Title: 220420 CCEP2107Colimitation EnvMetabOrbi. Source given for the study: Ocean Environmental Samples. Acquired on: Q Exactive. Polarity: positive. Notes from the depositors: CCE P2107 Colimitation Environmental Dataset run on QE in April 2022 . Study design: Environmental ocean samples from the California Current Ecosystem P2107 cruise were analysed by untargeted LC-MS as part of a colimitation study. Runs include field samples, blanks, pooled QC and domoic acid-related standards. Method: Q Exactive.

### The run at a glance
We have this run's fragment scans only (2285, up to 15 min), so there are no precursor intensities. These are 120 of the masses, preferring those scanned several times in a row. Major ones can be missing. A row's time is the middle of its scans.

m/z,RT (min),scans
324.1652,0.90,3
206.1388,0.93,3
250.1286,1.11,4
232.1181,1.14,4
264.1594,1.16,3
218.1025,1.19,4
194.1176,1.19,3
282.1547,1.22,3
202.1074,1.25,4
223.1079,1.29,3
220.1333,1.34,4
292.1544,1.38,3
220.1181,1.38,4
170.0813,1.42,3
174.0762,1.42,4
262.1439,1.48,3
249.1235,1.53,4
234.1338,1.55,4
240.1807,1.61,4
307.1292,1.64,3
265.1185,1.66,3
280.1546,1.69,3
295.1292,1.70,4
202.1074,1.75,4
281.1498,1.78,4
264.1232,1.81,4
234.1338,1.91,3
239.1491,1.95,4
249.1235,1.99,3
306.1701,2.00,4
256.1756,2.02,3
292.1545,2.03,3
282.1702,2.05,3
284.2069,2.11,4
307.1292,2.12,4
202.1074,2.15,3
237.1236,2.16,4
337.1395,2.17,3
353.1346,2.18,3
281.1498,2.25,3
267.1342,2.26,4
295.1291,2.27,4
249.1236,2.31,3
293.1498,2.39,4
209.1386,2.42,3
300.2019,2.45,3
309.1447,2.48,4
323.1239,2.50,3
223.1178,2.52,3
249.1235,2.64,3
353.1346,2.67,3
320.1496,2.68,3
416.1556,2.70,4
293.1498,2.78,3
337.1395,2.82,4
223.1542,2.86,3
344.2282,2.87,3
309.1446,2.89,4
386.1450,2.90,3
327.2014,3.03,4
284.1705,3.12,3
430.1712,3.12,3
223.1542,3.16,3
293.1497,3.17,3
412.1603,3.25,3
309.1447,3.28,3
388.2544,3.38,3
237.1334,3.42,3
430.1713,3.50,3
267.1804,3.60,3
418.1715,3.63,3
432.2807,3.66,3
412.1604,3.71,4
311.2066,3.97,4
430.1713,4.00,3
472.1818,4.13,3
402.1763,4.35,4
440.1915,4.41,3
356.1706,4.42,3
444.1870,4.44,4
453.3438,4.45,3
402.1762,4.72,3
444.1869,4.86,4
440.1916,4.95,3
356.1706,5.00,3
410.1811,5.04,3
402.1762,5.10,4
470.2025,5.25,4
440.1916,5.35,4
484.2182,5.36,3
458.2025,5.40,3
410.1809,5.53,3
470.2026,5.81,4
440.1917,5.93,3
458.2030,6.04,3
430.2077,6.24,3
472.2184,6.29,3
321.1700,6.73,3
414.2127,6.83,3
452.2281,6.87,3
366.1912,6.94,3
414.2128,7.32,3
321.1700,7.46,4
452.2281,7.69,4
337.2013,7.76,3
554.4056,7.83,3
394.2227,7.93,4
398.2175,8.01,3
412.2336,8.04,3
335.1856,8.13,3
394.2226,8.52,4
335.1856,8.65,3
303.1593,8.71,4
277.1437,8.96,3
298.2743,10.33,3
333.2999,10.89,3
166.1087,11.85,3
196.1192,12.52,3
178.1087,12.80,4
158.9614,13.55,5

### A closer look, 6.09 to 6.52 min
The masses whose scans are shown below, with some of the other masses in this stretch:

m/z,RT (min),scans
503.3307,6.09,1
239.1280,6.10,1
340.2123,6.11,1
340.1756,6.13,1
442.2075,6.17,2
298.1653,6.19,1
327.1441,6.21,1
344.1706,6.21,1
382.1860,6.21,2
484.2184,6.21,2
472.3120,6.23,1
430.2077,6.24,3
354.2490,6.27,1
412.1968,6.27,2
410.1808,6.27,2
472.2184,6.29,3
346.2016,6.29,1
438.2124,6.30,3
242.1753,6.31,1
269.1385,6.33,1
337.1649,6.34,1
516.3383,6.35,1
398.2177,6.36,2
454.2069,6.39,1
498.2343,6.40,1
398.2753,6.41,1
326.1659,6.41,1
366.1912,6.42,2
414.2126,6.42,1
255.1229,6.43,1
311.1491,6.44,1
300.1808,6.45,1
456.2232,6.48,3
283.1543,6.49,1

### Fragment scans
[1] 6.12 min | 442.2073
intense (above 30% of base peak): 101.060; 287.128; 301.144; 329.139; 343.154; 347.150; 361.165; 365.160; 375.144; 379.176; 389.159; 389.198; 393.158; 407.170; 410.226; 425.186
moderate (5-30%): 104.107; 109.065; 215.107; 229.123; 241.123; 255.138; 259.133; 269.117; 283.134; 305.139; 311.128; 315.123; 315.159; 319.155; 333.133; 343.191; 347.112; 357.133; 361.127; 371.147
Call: The ion is C21H32NO9+.
Peak formulas, by exact mass:
  407.170 C21H27O8+
  389.159 C21H25O7+
  379.176 C20H27O7+
  375.144 C20H23O7+
  365.160 C19H25O7+
  361.165 C20H25O6+
  357.133 C20H21O6+
  347.150 C19H23O6+
  347.112 C18H19O7+
  343.154 C20H23O5+
  333.133 C18H21O6+
  329.139 C19H21O5+
  319.155 C18H23O5+
  315.159 C19H23O4+
  315.123 C18H19O5+
  311.128 C19H19O4+
  305.139 C17H21O5+
  301.144 C18H21O4+
  283.134 C18H19O3+
  259.133 C16H19O3+
  241.123 C16H17O2+
  229.123 C15H17O2+
  215.107 C14H15O2+
  109.065 C7H9O+
  101.060 C5H9O2+

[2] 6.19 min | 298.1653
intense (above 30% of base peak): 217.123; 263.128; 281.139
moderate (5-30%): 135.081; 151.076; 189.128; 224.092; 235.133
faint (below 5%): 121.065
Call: Likely formula C15H20O5 ([M+NH4]+, ion C15H24NO5+).
Peak formulas, by exact mass:
  281.139 C15H21O5+
  263.128 C15H19O4+
  235.133 C14H19O3+
  224.092 C11H14NO4+
  217.123 C14H17O2+
  189.128 C13H17O+
  151.076 C9H11O2+
  135.081 C9H11O+
  121.065 C8H9O+

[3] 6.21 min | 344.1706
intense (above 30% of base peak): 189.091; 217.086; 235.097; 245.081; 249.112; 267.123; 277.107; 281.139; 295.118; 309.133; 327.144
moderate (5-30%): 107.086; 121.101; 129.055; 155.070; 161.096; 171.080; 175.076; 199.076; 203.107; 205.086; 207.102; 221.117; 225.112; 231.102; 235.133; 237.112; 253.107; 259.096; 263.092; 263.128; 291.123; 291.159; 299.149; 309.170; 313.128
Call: Likely formula C16H22O7 ([M+NH4]+, ion C16H26NO7+).
Peak formulas, by exact mass:
  327.144 C16H23O7+
  313.128 C15H21O7+
  309.133 C16H21O6+
  299.149 C15H23O6+
  295.118 C15H19O6+
  291.123 C16H19O5+
  281.139 C15H21O5+
  277.107 C15H17O5+
  267.123 C14H19O5+
  263.128 C15H19O4+
  263.092 C14H15O5+
  259.096 C15H15O4+
  253.107 C13H17O5+
  249.112 C14H17O4+
  245.081 C14H13O4+
  237.112 C13H17O4+
  235.133 C14H19O3+
  235.097 C13H15O4+
  231.102 C14H15O3+
  225.112 C12H17O4+
  221.117 C13H17O3+
  217.086 C13H13O3+
  207.102 C12H15O3+
  203.107 C13H15O2+
  199.076 C13H11O2+
  189.091 C12H13O2+
  175.076 C11H11O2+
  171.080 C12H11O+
  161.096 C11H13O+
  155.070 C8H11O3+
  129.055 C6H9O3+
  121.101 C9H13+
  107.086 C8H11+

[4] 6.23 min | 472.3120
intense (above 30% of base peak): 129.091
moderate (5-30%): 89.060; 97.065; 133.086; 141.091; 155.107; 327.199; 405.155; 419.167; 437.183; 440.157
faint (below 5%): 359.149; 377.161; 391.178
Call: Likely formula C21H42O10 ([M+NH4]+, ion C21H46NO10+).
Peak formulas, by exact mass:
  155.107 C9H15O2+
  141.091 C8H13O2+
  133.086 C6H13O3+
  129.091 C7H13O2+
  97.065 C6H9O+
  89.060 C4H9O2+

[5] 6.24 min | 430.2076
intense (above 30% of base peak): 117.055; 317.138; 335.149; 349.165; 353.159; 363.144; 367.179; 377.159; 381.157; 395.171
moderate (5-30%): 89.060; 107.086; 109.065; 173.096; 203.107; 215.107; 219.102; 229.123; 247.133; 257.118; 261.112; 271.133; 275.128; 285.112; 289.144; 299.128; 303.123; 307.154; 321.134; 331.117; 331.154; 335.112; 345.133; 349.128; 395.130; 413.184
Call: Likely formula C20H28O9 ([M+NH4]+, ion C20H32NO9+).
Peak formulas, by exact mass:
  395.171 C20H27O8+
  377.159 C20H25O7+
  363.144 C19H23O7+
  353.159 C18H25O7+
  349.165 C19H25O6+
  349.128 C18H21O7+
  345.133 C19H21O6+
  335.149 C18H23O6+
  331.154 C19H23O5+
  331.117 C18H19O6+
  321.134 C17H21O6+
  317.138 C18H21O5+
  307.154 C17H23O5+
  303.123 C17H19O5+
  299.128 C18H19O4+
  289.144 C17H21O4+
  285.112 C17H17O4+
  271.133 C17H19O3+
  247.133 C15H19O3+
  229.123 C15H17O2+
  219.102 C13H15O3+
  215.107 C14H15O2+
  203.107 C13H15O2+
  173.096 C12H13O+
  117.055 C5H9O3+
  109.065 C7H9O+
  107.086 C8H11+
  89.060 C4H9O2+

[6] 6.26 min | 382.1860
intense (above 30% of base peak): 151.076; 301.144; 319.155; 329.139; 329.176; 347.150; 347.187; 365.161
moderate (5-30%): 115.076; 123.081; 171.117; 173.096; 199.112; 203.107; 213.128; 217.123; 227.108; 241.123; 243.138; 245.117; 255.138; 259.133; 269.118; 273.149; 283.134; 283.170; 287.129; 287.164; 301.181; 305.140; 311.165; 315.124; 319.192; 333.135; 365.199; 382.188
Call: Likely formula C19H24O7 ([M+NH4]+, ion C19H28NO7+).
Peak formulas, by exact mass:
  382.188 C19H28NO7+ (precursor)
  365.161 C19H25O7+
  347.150 C19H23O6+
  329.139 C19H21O5+
  319.155 C18H23O5+
  315.124 C18H19O5+
  305.140 C17H21O5+
  301.144 C18H21O4+
  287.164 C18H23O3+
  287.129 C17H19O4+
  283.134 C18H19O3+
  273.149 C17H21O3+
  269.118 C17H17O3+
  259.133 C16H19O3+
  255.138 C17H19O2+
  245.117 C15H17O3+
  243.138 C16H19O2+
  241.123 C16H17O2+
  217.123 C14H17O2+
  213.128 C15H17O+
  203.107 C13H15O2+
  199.112 C14H15O+
  173.096 C12H13O+
  171.117 C13H15+
  151.076 C9H11O2+
  123.081 C8H11O+
  115.076 C6H11O2+

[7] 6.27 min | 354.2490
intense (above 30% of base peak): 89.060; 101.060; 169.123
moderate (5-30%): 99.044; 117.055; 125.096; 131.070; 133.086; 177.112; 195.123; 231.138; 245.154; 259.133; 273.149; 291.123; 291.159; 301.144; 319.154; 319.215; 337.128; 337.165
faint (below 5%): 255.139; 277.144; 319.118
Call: Likely formula C16H32O7 ([M+NH4]+, ion C16H36NO7+).
Peak formulas, by exact mass:
  195.123 C8H19O5+
  177.112 C8H17O4+
  169.123 C10H17O2+
  133.086 C6H13O3+
  131.070 C6H11O3+
  125.096 C8H13O+
  117.055 C5H9O3+
  101.060 C5H9O2+
  99.044 C5H7O2+
  89.060 C4H9O2+

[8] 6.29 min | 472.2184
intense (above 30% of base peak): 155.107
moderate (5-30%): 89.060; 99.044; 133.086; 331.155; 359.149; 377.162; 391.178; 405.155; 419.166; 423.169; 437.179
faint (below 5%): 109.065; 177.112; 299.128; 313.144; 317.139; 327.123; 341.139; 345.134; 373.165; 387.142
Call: Likely formula C22H30O10 ([M+NH4]+, ion C22H34NO10+).
Peak formulas, by exact mass:
  405.155 C21H25O8+
  373.165 C21H25O6+
  359.149 C20H23O6+
  345.134 C19H21O6+
  341.139 C20H21O5+
  331.155 C19H23O5+
  327.123 C19H19O5+
  313.144 C19H21O4+
  177.112 C8H17O4+
  155.107 C9H15O2+
  133.086 C6H13O3+
  109.065 C7H9O+
  99.044 C5H7O2+
  89.060 C4H9O2+

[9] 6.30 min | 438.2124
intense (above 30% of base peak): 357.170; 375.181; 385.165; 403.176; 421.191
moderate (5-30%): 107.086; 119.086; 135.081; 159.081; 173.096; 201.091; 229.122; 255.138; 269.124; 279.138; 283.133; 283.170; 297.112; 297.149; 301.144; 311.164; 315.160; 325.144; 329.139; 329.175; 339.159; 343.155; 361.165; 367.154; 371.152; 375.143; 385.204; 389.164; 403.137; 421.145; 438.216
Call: Likely formula C22H28O8 ([M+NH4]+, ion C22H32NO8+).
Peak formulas, by exact mass:
  438.216 C22H32NO8+ (precursor)
  403.176 C22H27O7+
  385.165 C22H25O6+
  375.181 C21H27O6+
  367.154 C22H23O5+
  361.165 C20H25O6+
  357.170 C21H25O5+
  343.155 C20H23O5+
  339.159 C21H23O4+
  329.175 C20H25O4+
  329.139 C19H21O5+
  325.144 C20H21O4+
  315.160 C19H23O4+
  311.164 C20H23O3+
  301.144 C18H21O4+
  297.149 C19H21O3+
  283.170 C19H23O2+
  279.138 C19H19O2+
  255.138 C17H19O2+
  229.122 C15H17O2+
  201.091 C13H13O2+
  173.096 C12H13O+
  159.081 C11H11O+
  135.081 C9H11O+
  119.086 C9H11+
  107.086 C8H11+

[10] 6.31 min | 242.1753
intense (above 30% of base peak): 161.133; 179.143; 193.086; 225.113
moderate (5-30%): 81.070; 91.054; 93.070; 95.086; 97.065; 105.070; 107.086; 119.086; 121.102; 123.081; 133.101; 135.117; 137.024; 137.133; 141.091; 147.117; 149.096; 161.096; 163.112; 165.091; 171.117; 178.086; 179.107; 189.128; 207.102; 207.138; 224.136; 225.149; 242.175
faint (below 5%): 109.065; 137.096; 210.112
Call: The ion is C13H24NO3+.
Peak formulas, by exact mass:
  242.175 C13H24NO3+ (precursor)
  225.149 C13H21O3+
  207.138 C13H19O2+
  189.128 C13H17O+
  179.143 C12H19O+
  179.107 C11H15O2+
  171.117 C13H15+
  165.091 C10H13O2+
  163.112 C11H15O+
  161.133 C12H17+
  161.096 C11H13O+
  149.096 C10H13O+
  147.117 C11H15+
  141.091 C8H13O2+
  137.133 C10H17+
  137.096 C9H13O+
  135.117 C10H15+
  133.101 C10H13+
  123.081 C8H11O+
  121.102 C9H13+
  119.086 C9H11+
  109.065 C7H9O+
  107.086 C8H11+
  105.070 C8H9+
  97.065 C6H9O+
  95.086 C7H11+
  93.070 C7H9+
  91.054 C7H7+
  81.070 C6H9+

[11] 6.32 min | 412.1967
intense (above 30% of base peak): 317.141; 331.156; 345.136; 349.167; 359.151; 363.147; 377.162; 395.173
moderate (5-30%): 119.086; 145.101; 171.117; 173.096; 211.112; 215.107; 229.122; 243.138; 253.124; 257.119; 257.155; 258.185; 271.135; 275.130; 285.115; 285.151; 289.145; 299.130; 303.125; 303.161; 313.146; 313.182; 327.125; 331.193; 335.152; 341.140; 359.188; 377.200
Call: The ion is C20H30NO8+. This scan alone may not settle the call.

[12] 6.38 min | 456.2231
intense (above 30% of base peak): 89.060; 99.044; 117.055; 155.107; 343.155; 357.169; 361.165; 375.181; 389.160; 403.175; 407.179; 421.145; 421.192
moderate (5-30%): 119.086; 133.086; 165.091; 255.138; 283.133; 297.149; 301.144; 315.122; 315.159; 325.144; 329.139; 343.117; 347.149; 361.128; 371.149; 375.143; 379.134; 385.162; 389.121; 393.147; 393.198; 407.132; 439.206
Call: Likely formula C22H30O9 ([M+NH4]+, ion C22H34NO9+).
Peak formulas, by exact mass:
  403.175 C22H27O7+
  389.160 C21H25O7+
  375.181 C21H27O6+
  371.149 C21H23O6+
  361.165 C20H25O6+
  361.128 C19H21O7+
  357.169 C21H25O5+
  347.149 C19H23O6+
  343.155 C20H23O5+
  343.117 C19H19O6+
  329.139 C19H21O5+
  325.144 C20H21O4+
  315.159 C19H23O4+
  297.149 C19H21O3+
  165.091 C10H13O2+
  155.107 C9H15O2+
  133.086 C6H13O3+
  119.086 C9H11+
  117.055 C5H9O3+
  99.044 C5H7O2+
  89.060 C4H9O2+

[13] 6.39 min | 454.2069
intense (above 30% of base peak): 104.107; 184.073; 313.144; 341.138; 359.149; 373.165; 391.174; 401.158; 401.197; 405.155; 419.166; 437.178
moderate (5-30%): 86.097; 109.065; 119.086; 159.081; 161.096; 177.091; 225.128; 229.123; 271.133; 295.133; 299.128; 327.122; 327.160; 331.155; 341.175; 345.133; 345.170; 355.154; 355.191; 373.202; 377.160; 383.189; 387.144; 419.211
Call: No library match. Formula: undetermined. Small ions: 119.086 C9H11+, 109.065 C7H9O+, 104.107 C5H14NO+, 86.097 C5H12N+.

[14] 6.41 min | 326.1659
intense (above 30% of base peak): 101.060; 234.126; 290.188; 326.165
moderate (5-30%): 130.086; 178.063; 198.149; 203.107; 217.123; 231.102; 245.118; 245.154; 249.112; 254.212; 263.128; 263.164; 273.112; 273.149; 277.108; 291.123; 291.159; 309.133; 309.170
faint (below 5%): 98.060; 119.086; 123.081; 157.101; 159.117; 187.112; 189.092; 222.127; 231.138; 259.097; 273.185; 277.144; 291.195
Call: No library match. Formula: undetermined. Neutral losses: HCl to 290.188. Small ions: 159.117 C12H15+, 123.081 C8H11O+, 101.060 C5H9O2+, 98.060 C5H8NO+.

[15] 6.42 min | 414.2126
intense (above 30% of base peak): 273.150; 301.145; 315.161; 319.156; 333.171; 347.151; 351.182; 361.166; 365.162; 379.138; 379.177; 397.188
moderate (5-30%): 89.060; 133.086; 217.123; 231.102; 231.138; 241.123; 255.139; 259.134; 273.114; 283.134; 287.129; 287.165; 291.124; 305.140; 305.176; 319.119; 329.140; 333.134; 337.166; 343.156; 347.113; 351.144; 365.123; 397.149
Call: Likely formula C20H28O8 ([M+NH4]+, ion C20H32NO8+).

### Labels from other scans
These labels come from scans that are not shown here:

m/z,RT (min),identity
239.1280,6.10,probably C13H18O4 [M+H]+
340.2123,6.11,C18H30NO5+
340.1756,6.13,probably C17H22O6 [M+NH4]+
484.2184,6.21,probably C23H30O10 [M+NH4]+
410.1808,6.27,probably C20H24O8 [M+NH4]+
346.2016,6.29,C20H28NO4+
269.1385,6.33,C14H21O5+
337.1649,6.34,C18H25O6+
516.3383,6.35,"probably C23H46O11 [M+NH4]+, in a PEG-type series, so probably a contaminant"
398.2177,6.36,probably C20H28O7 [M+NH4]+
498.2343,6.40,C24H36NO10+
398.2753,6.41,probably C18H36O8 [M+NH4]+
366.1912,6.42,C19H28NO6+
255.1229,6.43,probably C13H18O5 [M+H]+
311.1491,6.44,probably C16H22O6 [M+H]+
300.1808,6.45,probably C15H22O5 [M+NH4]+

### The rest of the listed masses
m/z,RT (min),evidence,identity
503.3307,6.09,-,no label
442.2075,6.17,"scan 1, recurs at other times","C21H32NO9+ (perhaps background, or a peak's tail)"
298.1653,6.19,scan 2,probably C15H20O5 [M+NH4]+
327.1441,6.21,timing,probably [M+H]+ of the molecule that gives 344.1706 (C16H22O7)
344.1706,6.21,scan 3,probably C16H22O7 [M+NH4]+
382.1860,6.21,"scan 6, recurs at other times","probably C19H24O7 [M+NH4]+ (perhaps background, or a peak's tail)"
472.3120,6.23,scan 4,"probably C21H42O10 [M+NH4]+, in a PEG-type series, so probably a contaminant"
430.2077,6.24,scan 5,probably C20H28O9 [M+NH4]+
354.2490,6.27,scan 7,probably C16H32O7 [M+NH4]+
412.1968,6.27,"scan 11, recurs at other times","probably C20H30NO8+ (perhaps background, or a peak's tail)"
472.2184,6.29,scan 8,probably C22H30O10 [M+NH4]+
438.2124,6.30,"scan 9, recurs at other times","probably C22H28O8 [M+NH4]+ (perhaps background, or a peak's tail)"
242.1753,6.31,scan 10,C13H24NO3+
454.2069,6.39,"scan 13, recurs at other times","no label (perhaps background, or a peak's tail)"
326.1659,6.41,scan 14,no label
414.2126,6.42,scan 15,probably C20H28O8 [M+NH4]+
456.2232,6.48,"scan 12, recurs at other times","probably C22H30O9 [M+NH4]+ (perhaps background, or a peak's tail)"
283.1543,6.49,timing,probably [M+H]+ of the molecule that gives 300.1808 (C15H22O5)

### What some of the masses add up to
- At 6.21 min, 2 masses probably come from one molecule, C16H22O7: 344.1706 [M+NH4]+ and 327.1441 [M+H]+.
- At 6.45 min, 2 masses probably come from one molecule, C15H22O5: 300.1808 [M+NH4]+ and 283.1543 [M+H]+.